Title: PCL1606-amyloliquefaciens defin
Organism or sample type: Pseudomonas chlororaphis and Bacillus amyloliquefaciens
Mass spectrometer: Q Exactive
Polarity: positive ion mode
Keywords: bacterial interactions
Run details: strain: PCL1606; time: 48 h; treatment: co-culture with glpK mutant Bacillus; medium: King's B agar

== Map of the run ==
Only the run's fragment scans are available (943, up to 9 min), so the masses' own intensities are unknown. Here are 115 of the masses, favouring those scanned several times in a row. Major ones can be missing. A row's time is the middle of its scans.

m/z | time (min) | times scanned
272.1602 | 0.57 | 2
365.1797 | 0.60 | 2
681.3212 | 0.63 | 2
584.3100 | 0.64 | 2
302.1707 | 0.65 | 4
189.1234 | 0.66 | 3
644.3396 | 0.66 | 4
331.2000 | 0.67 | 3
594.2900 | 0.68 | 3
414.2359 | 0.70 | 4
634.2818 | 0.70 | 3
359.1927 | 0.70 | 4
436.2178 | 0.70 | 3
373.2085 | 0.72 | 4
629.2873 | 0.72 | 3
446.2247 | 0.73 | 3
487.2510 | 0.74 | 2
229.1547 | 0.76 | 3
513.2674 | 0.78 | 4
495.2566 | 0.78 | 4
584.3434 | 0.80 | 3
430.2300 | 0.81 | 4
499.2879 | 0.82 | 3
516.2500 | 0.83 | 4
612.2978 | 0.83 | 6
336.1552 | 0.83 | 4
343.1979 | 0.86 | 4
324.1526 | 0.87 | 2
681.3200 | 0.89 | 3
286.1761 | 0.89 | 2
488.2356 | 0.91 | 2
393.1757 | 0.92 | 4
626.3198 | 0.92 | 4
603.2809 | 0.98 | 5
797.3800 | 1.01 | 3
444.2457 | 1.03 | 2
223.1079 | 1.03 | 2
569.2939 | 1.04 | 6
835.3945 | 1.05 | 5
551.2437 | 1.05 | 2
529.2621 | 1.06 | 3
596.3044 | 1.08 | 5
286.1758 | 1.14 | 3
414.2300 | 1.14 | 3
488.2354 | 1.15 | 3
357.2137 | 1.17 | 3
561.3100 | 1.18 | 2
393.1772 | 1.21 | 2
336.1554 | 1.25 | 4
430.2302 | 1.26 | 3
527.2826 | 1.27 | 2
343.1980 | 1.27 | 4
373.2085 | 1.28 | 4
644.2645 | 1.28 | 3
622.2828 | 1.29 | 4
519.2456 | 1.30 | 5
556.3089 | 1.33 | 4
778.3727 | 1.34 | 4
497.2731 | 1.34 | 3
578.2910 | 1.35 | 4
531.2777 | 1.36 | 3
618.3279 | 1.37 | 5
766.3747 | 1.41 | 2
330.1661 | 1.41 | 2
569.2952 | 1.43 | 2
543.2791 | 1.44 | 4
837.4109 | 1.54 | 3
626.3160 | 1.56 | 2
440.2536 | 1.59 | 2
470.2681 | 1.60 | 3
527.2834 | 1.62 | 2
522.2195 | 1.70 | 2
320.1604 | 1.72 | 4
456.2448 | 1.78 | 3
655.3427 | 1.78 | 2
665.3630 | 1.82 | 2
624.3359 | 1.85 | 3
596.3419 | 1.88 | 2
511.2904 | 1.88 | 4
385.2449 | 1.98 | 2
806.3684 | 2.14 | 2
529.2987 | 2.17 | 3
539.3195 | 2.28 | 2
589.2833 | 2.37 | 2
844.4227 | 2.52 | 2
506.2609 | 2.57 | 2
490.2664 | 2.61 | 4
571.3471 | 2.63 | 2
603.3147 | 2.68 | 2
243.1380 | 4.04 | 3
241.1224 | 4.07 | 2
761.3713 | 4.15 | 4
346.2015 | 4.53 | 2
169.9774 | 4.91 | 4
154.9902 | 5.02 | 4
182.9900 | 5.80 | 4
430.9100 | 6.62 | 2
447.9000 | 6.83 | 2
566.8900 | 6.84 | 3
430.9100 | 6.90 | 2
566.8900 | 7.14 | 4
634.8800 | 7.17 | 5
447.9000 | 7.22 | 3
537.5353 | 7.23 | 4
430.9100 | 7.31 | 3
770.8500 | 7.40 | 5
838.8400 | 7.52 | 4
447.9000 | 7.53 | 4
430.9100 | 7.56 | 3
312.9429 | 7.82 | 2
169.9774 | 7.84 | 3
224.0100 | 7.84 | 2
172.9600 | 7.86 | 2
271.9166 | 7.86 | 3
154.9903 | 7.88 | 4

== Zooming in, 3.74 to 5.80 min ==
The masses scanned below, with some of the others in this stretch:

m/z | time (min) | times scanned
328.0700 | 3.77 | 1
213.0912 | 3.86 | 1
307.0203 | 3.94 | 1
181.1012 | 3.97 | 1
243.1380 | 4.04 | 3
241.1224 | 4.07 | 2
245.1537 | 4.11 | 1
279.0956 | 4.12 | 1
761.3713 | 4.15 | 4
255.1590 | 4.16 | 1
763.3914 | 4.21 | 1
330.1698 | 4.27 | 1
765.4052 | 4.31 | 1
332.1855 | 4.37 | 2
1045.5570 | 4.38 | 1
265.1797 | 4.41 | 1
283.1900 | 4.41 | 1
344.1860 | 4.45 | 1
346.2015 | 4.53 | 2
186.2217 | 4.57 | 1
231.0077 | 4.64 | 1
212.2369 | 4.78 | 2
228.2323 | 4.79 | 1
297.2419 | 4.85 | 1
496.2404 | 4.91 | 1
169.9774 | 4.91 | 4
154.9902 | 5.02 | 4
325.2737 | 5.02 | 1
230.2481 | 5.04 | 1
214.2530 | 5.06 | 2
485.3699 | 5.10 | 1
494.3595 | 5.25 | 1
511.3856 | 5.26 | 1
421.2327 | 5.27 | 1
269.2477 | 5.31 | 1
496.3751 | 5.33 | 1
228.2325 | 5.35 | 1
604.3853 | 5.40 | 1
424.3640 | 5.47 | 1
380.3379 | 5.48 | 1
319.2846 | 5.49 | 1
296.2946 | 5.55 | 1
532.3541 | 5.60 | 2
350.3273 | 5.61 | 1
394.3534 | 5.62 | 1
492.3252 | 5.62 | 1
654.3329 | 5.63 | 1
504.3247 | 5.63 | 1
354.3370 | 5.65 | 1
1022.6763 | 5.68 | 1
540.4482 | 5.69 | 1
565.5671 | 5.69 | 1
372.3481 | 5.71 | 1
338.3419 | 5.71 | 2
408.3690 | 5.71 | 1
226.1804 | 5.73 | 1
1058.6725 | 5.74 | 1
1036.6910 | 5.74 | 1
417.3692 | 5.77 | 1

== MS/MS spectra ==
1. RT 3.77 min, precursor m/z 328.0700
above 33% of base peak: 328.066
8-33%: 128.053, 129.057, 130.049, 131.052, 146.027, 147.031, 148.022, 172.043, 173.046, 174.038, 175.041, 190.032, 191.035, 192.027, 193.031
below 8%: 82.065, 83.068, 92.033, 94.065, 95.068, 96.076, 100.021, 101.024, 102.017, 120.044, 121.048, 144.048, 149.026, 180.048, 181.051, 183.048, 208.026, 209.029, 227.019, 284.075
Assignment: Low-mass fragments fit 94.065 C6H8N+, 82.065 C5H8N+.

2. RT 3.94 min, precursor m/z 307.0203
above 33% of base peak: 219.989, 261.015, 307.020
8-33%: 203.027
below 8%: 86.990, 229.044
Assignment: Tentatively O=C(O)C1CSC(c2csc(-c3ccccc3O)n2)=N1 (C13H10N2O3S2, [M+H]+). Class: Carboxylic acids and derivatives.
Fragment ions: 307.020: C13H11N2O3S2+ (precursor) | 261.015: C12H9N2OS2+ (CH2O2 lost) | 229.044: C12H9N2OS+ (CH2O2S lost) | 219.989: C10H6NOS2+ (C3H5NO2 lost) | 203.027: C10H7N2OS+ (C3H4O2S lost) | 86.990: C3H3OS+
Possible structures for C13H10N2O3S2 [M+H]+ (probability): O=C(O)C1CSC(c2csc(-c3ccccc3O)n2)=N1: 55% | C=COc1ccc2nc(C3=NC(C(=O)O)CS3)sc2c1: 6% | O=C(O)C1CSC(C=Cc2nc3ccc(O)cc3s2)=N1: 3% | none of these: 36%

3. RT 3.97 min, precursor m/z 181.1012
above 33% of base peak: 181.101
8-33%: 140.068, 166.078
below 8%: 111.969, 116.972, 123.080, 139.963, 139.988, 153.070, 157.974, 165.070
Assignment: Ion formula probably C14H13+.
Fragment ions: 181.101: C14H13+ (precursor) | 166.078: C13H10+• | 165.070: C13H9+ (CH4 lost) | 153.070: C12H9+ (C2H4 lost)

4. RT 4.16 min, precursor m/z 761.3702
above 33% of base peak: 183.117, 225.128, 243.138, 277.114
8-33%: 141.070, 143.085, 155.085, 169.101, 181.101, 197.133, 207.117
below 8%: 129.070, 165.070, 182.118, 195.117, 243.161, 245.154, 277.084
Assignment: Low-mass fragments fit 169.101 C13H13+, 155.085 C12H11+, 143.085 C11H11+, 141.070 C11H9+.

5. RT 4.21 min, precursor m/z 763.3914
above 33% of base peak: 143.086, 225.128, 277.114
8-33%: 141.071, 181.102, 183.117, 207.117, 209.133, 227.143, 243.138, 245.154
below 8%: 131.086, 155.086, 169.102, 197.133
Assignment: Low-mass fragments fit 169.102 C13H13+, 155.086 C12H11+, 143.086 C11H11+, 141.071 C11H9+.

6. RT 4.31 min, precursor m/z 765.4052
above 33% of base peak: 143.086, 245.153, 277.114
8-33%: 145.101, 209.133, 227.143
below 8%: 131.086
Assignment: Low-mass fragments fit 145.101 C11H13+, 143.086 C11H11+.

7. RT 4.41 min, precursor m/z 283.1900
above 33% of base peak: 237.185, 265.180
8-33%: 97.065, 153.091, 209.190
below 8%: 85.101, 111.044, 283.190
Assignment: Ion C16H27O4+, likely [M+H]+ of C16H26O4; structure open.
Fragment ions: 283.190: C16H27O4+ (precursor) | 265.180: C16H25O3+ (H2O lost) | 237.185: C15H25O2+ (CH2O2 lost) | 209.190: C14H25O+ (C2H2O3 lost) | 153.091: C9H13O2+ (C7H14O2 lost) | 97.065: C6H9O+ (C10H18O3 lost) | 85.101: C6H13+ (C10H14O4 lost)

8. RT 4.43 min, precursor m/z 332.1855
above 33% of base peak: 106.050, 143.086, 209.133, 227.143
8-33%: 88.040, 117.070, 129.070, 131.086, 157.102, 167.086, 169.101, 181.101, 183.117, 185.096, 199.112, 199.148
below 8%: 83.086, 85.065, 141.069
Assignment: Ion formula C19H26NO4+; adduct and structure open. Class: Carboxylic acids and derivatives.
Fragment ions: 227.143: C16H19O+ (C3H7NO3 lost) | 209.133: C16H17+ (C3H9NO4 lost) | 199.148: C15H19+ (C4H7NO4 lost) | 199.112: C14H15O+ (C5H11NO3 lost) | 185.096: C13H13O+ (C6H13NO3 lost) | 183.117: C14H15+ (C5H11NO4 lost) | 181.101: C14H13+ (C5H13NO4 lost) | 169.101: C13H13+ (C6H13NO4 lost) | 167.086: C13H11+ (C6H15NO4 lost) | 157.102: C12H13+ (C7H13NO4 lost) | 143.086: C11H11+ (C8H15NO4 lost) | 131.086: C10H11+ | 129.070: C10H9+ | 117.070: C9H9+ | 106.050: C3H8NO3+ | 88.040: C3H6NO2+ | 85.065: C5H9O+ | 83.086: C6H11+

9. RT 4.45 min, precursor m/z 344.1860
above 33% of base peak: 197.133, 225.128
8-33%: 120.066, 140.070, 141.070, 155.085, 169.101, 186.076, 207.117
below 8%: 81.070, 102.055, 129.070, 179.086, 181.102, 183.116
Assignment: Ion formula probably C20H26NO4+.
Fragment ions: 225.128: C16H17O+ (C4H9NO3 lost) | 207.117: C16H15+ (C4H11NO4 lost) | 197.133: C15H17+ (C5H9NO4 lost) | 186.076: C8H12NO4+ (C12H14 lost) | 169.101: C13H13+ (C7H13NO4 lost) | 155.085: C12H11+ (C8H15NO4 lost) | 141.070: C11H9+ | 140.070: C7H10NO2+ | 129.070: C10H9+ | 120.066: C4H10NO3+ | 102.055: C4H8NO2+

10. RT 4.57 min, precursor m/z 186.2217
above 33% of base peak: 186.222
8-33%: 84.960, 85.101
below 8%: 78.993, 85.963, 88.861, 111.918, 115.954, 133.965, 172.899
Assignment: Ion formula C12H28N+; adduct and structure open.

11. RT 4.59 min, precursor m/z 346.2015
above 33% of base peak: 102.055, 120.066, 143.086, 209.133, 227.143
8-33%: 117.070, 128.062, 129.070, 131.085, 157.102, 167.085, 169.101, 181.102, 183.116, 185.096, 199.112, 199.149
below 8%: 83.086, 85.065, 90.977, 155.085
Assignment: Ion formula C20H28NO4+; adduct and structure open.
Fragment ions: 227.143: C16H19O+ (C4H9NO3 lost) | 209.133: C16H17+ (C4H11NO4 lost) | 199.149: C15H19+ (C5H9NO4 lost) | 199.112: C14H15O+ (C6H13NO3 lost) | 185.096: C13H13O+ (C7H15NO3 lost) | 183.116: C14H15+ (C6H13NO4 lost) | 181.102: C14H13+ (C6H15NO4 lost) | 169.101: C13H13+ (C7H15NO4 lost) | 167.085: C13H11+ (C7H17NO4 lost) | 157.102: C12H13+ (C8H15NO4 lost) | 143.086: C11H11+ | 131.085: C10H11+ | 129.070: C10H9+ | 120.066: C4H10NO3+ | 117.070: C9H9+ | 102.055: C4H8NO2+ | 83.086: C6H11+

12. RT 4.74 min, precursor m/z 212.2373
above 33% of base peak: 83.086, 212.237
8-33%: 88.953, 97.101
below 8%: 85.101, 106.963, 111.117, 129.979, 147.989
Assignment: Ion formula C14H30N+; adduct and structure open.
Fragment ions: 212.237: C14H30N+ (precursor) | 111.117: C8H15+ (C6H15N lost) | 97.101: C7H13+ (C7H17N lost) | 85.101: C6H13+ (C8H17N lost) | 83.086: C6H11+ (C8H19N lost)

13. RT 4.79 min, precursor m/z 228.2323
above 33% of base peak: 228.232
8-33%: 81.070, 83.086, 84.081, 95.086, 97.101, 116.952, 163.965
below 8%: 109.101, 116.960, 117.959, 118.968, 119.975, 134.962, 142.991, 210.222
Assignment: Ion formula probably C14H30NO+. This spectrum alone may not be enough to confirm it.
Fragment ions: 228.232: C14H30NO+ (precursor) | 210.222: C14H28N+ (H2O lost) | 109.101: C8H13+ | 97.101: C7H13+ (C7H17NO lost) | 95.086: C7H11+ | 84.081: C5H10N+ (C9H20O lost) | 83.086: C6H11+ (C8H19NO lost) | 81.070: C6H9+
Possible structures for C14H29NO [M+H]+ (probability): N-tetradecylidenehydroxylamine, CCCCCCCCCCCCCC=NO: 14% | none of these: 86%

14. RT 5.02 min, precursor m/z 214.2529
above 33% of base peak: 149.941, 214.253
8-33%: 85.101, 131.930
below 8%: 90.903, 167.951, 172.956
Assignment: Ion formula probably C14H32N+.

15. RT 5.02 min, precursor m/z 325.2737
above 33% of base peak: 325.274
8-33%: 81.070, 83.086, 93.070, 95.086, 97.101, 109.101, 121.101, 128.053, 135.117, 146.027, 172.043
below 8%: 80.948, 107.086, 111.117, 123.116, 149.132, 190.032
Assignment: Ion C20H37O3+, likely [M+H-H2O]+ of C20H38O4; structure open.
Fragment ions: 325.274: C20H37O3+ (precursor) | 149.132: C11H17+ (C9H20O3 lost) | 135.117: C10H15+ (C10H22O3 lost) | 123.116: C9H15+ | 121.101: C9H13+ | 111.117: C8H15+ | 109.101: C8H13+ | 107.086: C8H11+ | 97.101: C7H13+ | 95.086: C7H11+ | 93.070: C7H9+ | 83.086: C6H11+ | 81.070: C6H9+

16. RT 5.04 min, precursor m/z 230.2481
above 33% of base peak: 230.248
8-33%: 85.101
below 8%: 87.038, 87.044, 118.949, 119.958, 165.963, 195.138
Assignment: Ion formula C14H32NO+; adduct and structure open.

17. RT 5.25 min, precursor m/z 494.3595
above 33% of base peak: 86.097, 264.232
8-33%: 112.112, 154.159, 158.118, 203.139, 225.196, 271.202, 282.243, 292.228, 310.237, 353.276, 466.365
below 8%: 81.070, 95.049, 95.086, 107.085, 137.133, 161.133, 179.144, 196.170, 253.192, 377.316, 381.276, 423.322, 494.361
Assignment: Ion C27H48N3O5+, likely [M+H]+ of C27H47N3O5; structure open.
Fragment ions: 494.361: C27H48N3O5+ (precursor) | 466.365: C26H48N3O4+ (CO lost) | 423.322: C24H43N2O4+ (C3H5NO lost) | 381.276: C21H37N2O4+ (C6H11NO lost) | 310.237: C18H32NO3+ (C9H16N2O2 lost) | 292.228: C18H30NO2+ | 282.243: C17H32NO2+ | 271.202: C14H27N2O3+ | 264.232: C17H30NO+ | 253.192: C14H25N2O2+ | 225.196: C13H25N2O+ | 203.139: C9H19N2O3+ | 196.170: C12H22NO+ | 179.144: C12H19O+ | 161.133: C12H17+ | 158.118: C8H16NO2+ | 154.159: C10H20N+ | 137.133: C10H17+ | 112.112: C7H14N+ | 95.086: C7H11+ | 86.097: C5H12N+ | 81.070: C6H9+

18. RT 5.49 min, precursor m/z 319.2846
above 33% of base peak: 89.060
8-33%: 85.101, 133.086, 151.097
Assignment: [M+H]+ of C18H38O4; probably Triethylene Glycol Monododecyl Ether, CCCCCCCCCCCCOCCOCCOCCO or a near isomer. Class: Organooxygen compounds.
Fragment ions: 151.097: C6H15O4+ (C12H24 lost) | 85.101: C6H13+

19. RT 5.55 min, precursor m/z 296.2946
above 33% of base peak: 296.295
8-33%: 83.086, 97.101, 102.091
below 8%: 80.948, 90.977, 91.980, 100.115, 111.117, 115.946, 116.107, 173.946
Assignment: Ion C19H38NO+, likely [M+H]+ of C19H37NO; structure open.
Fragment ions: 296.295: C19H38NO+ (precursor) | 116.107: C6H14NO+ (C13H24 lost) | 111.117: C8H15+ (C11H23NO lost) | 102.091: C5H12NO+ (C14H26 lost) | 97.101: C7H13+ (C12H25NO lost) | 83.086: C6H11+

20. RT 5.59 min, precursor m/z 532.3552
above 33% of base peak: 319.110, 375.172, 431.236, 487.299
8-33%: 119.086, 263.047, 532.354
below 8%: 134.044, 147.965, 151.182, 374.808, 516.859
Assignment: Tentative formulas, best first: C31H51NO4P+ 0.77. Top candidate: [M+H]+ of C31H50NO4P. Assuming C31H51NO4P+: assigned ions: 487.299 C29H44O4P+, 431.236 C25H36O4P+, 375.172 C21H28O4P+, 319.110 C17H20O4P+, 263.047 C13H12O4P+, 119.086 C9H11+. Precursor loses C2H7N to 487.299.

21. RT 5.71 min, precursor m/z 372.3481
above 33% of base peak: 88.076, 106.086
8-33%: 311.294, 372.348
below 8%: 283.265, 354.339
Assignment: [M+H]+ of C22H45NO3; probably N,N-bis(2-hydroxyethyl)octadecanamide, CCCCCCCCCCCCCCCCCC(=O)N(CCO)CCO or a near isomer. Class: Fatty Acyls.
Fragment ions: 372.348: C22H46NO3+ (precursor) | 311.294: C20H39O2+ (C2H7NO lost) | 106.086: C4H12NO2+ | 88.076: C4H10NO+

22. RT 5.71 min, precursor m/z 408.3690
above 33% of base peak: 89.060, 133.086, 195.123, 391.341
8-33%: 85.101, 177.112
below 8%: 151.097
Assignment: [M+NH4]+ of C22H46O5; a weak lead is 2-[2-[2-(2-tetradecoxyethoxy)ethoxy]ethoxy]ethanol, CCCCCCCCCCCCCCOCCOCCOCCOCCO or something close to it. Class: Organooxygen compounds.
Fragment ions: 391.341: C22H47O5+ (NH3 lost) | 195.123: C8H19O5+ | 151.097: C6H15O4+ | 85.101: C6H13+

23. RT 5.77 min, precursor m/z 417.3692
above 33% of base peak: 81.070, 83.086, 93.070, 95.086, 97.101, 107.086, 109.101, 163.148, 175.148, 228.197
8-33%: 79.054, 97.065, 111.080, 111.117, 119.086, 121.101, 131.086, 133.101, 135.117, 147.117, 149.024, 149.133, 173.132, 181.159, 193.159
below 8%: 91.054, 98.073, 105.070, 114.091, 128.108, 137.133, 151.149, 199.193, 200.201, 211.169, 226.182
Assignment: Tentative formulas, best first: C23H49N2O4+ 0.70. Assuming C23H49N2O4+: peaks explained: 228.197 C13H26NO2+, 211.169 C13H23O2+, 200.201 C12H26NO+, 193.159 C13H21O+, 181.159 C12H21O+, 175.148 C13H19+, 173.132 C13H17+, 163.148 C12H19+, 151.149 C11H19+, 149.133 C11H17+, 147.117 C11H15+, 137.133 C10H17+, 135.117 C10H15+, 133.101 C10H13+, 131.086 C10H11+, 128.108 C7H14NO+, 121.101 C9H13+, 119.086 C9H11+, 114.091 C6H12NO+, 111.117 C8H15+, 111.080 C7H11O+, 109.101 C8H13+, 107.086 C8H11+, 105.070 C8H9+, 97.101 C7H13+, 97.065 C6H9O+, 95.086 C7H11+, 93.070 C7H9+, 91.054 C7H7+, 83.086 C6H11+, 81.070 C6H9+, 79.054 C6H7+.

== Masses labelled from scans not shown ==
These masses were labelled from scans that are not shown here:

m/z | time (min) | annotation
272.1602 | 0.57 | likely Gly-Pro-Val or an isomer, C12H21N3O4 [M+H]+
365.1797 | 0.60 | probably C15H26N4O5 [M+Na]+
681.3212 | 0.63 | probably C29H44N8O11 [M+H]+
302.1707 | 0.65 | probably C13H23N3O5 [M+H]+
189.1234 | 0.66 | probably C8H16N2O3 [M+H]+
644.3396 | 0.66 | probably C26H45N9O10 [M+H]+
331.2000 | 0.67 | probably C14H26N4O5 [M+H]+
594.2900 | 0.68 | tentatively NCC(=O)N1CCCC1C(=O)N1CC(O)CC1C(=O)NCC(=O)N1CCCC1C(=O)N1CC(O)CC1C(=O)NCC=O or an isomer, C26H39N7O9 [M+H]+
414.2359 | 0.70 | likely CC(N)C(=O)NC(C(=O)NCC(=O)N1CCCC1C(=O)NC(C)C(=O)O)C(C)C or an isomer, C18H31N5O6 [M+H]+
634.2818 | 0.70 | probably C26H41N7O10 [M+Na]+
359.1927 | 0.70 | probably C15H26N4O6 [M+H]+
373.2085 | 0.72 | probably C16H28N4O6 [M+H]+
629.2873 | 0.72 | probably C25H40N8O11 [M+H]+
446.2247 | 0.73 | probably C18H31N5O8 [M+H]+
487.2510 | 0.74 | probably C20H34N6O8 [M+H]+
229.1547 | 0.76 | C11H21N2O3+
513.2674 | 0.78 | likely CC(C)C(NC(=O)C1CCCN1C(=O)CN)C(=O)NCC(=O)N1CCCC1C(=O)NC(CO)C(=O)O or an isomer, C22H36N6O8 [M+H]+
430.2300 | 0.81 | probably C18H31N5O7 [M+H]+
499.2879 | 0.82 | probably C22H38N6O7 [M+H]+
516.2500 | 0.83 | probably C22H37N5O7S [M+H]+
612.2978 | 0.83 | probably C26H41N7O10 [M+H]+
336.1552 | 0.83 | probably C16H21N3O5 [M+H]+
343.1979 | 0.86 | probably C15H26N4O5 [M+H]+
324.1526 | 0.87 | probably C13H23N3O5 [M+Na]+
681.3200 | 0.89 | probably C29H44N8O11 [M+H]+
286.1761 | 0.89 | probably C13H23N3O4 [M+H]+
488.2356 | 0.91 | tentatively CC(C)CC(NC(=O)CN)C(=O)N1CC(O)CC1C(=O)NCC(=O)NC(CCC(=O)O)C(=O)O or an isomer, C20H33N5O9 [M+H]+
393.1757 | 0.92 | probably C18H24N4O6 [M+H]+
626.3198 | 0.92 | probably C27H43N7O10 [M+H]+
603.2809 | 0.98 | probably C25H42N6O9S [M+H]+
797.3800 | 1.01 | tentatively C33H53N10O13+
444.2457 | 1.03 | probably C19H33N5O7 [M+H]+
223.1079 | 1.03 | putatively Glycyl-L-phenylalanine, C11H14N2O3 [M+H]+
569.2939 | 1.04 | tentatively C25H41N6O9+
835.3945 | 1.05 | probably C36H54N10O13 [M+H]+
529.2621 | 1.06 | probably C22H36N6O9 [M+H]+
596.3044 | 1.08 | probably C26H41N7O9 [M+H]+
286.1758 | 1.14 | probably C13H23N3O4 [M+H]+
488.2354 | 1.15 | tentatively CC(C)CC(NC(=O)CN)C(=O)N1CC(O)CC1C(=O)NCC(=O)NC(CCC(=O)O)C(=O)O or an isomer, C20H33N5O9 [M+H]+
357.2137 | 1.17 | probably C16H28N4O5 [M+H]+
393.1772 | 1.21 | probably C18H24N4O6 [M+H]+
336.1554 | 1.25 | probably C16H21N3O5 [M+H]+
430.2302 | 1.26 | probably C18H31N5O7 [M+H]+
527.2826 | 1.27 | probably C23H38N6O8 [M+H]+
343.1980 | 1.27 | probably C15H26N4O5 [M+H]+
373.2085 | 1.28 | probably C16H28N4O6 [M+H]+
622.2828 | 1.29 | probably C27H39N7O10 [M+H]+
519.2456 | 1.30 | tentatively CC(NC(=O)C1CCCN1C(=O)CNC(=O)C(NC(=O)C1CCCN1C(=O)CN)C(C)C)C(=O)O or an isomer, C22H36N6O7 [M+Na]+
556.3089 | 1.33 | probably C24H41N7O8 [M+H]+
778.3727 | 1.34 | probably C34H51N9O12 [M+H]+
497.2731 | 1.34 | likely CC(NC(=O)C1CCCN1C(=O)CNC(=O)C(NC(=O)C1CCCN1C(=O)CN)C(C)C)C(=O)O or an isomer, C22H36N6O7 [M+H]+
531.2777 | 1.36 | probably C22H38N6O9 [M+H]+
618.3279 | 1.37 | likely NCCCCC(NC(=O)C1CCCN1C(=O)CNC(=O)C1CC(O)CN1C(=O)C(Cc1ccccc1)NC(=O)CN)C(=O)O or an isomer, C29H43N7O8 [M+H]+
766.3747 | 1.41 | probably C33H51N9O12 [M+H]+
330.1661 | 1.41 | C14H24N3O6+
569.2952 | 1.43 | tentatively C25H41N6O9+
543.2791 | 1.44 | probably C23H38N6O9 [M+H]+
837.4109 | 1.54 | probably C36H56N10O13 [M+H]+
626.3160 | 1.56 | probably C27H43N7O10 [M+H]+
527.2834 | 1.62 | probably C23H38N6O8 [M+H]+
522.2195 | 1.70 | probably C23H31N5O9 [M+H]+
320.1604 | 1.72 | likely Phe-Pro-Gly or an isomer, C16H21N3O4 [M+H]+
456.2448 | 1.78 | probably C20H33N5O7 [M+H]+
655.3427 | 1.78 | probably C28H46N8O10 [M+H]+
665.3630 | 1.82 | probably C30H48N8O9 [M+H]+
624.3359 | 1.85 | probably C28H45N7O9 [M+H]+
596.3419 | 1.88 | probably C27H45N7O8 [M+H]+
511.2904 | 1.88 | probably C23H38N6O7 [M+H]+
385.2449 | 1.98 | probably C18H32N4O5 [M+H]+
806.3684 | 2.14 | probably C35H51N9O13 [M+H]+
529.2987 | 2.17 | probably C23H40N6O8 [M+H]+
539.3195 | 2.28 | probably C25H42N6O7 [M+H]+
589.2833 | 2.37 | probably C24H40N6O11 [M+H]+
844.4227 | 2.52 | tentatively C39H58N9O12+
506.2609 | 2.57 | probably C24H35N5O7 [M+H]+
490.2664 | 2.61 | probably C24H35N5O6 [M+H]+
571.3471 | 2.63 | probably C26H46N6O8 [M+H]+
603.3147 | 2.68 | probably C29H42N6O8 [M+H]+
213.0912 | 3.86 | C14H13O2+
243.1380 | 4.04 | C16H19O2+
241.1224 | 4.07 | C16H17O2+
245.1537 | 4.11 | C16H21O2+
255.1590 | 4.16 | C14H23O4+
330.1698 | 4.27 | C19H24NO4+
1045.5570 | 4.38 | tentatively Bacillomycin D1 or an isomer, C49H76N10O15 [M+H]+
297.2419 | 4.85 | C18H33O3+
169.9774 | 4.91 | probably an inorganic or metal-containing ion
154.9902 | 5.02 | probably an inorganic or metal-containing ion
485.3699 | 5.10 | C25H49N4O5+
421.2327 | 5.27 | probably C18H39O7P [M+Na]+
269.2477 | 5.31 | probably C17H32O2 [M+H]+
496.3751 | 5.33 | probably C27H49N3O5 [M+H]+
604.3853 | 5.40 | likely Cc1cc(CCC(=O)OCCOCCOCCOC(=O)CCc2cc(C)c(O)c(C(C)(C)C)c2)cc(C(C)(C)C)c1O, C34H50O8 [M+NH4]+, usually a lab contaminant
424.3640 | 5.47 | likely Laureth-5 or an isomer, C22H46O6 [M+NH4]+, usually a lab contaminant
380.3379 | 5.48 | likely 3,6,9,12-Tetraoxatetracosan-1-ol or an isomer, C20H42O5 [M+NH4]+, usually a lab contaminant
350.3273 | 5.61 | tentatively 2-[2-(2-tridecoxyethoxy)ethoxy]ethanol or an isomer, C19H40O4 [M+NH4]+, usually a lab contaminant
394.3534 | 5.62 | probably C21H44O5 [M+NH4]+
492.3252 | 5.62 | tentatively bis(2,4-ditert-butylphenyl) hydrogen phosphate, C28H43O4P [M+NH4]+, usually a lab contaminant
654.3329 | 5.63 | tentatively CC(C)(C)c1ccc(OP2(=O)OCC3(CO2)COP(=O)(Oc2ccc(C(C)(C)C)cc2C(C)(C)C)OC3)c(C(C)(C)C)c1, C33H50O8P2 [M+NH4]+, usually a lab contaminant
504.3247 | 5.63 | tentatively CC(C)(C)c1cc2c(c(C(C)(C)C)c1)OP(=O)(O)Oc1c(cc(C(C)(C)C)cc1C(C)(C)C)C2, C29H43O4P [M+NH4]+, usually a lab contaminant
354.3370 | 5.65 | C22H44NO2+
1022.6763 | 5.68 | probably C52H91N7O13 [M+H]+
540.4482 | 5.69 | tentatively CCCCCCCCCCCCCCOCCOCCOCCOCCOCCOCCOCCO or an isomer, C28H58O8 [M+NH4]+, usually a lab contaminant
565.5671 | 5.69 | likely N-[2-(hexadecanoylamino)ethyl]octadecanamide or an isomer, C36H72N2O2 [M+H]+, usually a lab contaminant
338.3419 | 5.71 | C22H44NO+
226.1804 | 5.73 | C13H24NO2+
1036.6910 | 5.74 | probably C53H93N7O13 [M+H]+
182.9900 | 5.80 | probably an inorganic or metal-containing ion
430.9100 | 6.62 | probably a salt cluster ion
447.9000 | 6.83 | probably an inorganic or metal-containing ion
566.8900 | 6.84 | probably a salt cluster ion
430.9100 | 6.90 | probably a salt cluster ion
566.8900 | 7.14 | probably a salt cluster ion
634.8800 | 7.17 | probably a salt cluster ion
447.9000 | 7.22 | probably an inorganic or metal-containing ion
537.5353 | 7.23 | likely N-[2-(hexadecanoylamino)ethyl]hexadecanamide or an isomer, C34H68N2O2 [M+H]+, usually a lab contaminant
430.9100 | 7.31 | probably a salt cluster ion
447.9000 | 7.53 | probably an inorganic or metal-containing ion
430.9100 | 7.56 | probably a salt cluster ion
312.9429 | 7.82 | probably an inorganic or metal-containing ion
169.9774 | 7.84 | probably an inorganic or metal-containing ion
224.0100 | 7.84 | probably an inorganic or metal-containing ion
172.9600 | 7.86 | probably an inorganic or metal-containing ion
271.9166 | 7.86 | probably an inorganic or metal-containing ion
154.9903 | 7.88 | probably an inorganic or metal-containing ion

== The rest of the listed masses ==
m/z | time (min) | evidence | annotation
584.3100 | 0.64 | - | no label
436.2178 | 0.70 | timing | probably [M+Na]+ of the molecule that gives 414.2359 (C18H31N5O6)
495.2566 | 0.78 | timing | probably [M+H-H2O]+ of the molecule that gives 513.2674 (C22H36N6O8)
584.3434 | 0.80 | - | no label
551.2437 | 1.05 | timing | probably [M+Na]+ of the molecule that gives 529.2621 (C22H36N6O9)
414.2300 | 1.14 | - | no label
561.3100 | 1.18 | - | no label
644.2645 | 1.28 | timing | probably [M+Na]+ of the molecule that gives 622.2828 (C27H39N7O10)
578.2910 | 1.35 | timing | probably [M+Na]+ of the molecule that gives 556.3089 (C24H41N7O8)
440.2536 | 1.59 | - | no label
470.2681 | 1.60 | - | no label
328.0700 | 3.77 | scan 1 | no label
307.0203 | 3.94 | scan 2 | tentatively O=C(O)C1CSC(c2csc(-c3ccccc3O)n2)=N1, C13H10N2O3S2 [M+H]+
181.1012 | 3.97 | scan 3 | tentatively C14H13+
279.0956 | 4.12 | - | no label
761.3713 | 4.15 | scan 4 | no label
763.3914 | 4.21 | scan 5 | no label
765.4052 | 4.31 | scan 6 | no label
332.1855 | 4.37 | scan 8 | C19H26NO4+
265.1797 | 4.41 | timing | probably [M+H-H2O]+ of the molecule that gives 283.1900 (C16H26O4)
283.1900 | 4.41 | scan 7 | probably C16H26O4 [M+H]+
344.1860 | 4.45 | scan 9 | tentatively C20H26NO4+
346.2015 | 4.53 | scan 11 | C20H28NO4+
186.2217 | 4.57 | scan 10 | probably C12H28N+
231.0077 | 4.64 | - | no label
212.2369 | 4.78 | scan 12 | C14H30N+
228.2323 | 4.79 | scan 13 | tentatively C14H30NO+
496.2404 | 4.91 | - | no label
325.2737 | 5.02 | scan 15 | probably C20H38O4 [M+H-H2O]+
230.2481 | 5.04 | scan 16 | probably C14H32NO+
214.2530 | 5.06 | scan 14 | tentatively C14H32N+
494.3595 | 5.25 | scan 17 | probably C27H47N3O5 [M+H]+
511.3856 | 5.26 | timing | probably [M+NH4]+ of the molecule that gives 494.3595 (C27H47N3O5)
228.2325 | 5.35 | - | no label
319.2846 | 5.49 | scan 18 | likely Triethylene Glycol Monododecyl Ether or an isomer, C18H38O4 [M+H]+, usually a lab contaminant
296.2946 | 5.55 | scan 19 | probably C19H37NO [M+H]+
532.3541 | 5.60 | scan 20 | no label
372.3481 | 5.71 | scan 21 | likely N,N-bis(2-hydroxyethyl)octadecanamide or an isomer, C22H45NO3 [M+H]+, usually a lab contaminant
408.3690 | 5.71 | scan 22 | tentatively 2-[2-[2-(2-tetradecoxyethoxy)ethoxy]ethoxy]ethanol or an isomer, C22H46O5 [M+NH4]+, usually a lab contaminant
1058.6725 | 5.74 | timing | probably [M+Na]+ of the molecule that gives 1036.6910 (C53H93N7O13)
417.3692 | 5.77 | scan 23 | no label
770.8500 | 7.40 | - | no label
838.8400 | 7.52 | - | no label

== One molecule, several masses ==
- At 0.70 min, 2 masses probably come from one molecule, likely CC(N)C(=O)NC(C(=O)NCC(=O)N1CCCC1C(=O)NC(C)C(=O)O)C(C)C or an isomer (C18H31N5O6): 414.2359 [M+H]+ and 436.2178 [M+Na]+.
- At 0.78 min, 2 masses probably come from one molecule, likely CC(C)C(NC(=O)C1CCCN1C(=O)CN)C(=O)NCC(=O)N1CCCC1C(=O)NC(CO)C(=O)O or an isomer (C22H36N6O8): 513.2674 [M+H]+ and 495.2566 [M+H-H2O]+.
- At 1.06 min, 2 masses probably come from one molecule, C22H36N6O9: 529.2621 [M+H]+ and 551.2437 [M+Na]+.
- At 1.29 min, 2 masses probably come from one molecule, C27H39N7O10: 622.2828 [M+H]+ and 644.2645 [M+Na]+.
- At 1.33 min, 2 masses probably come from one molecule, C24H41N7O8: 556.3089 [M+H]+ and 578.2910 [M+Na]+.
- At 4.41 min, 2 masses probably come from one molecule, C16H26O4: 283.1900 [M+H]+ and 265.1797 [M+H-H2O]+.
- At 5.25 min, 2 masses probably come from one molecule, C27H47N3O5: 494.3595 [M+H]+ and 511.3856 [M+NH4]+.
- At 5.74 min, 2 masses probably come from one molecule, C53H93N7O13: 1036.6910 [M+H]+ and 1058.6725 [M+Na]+.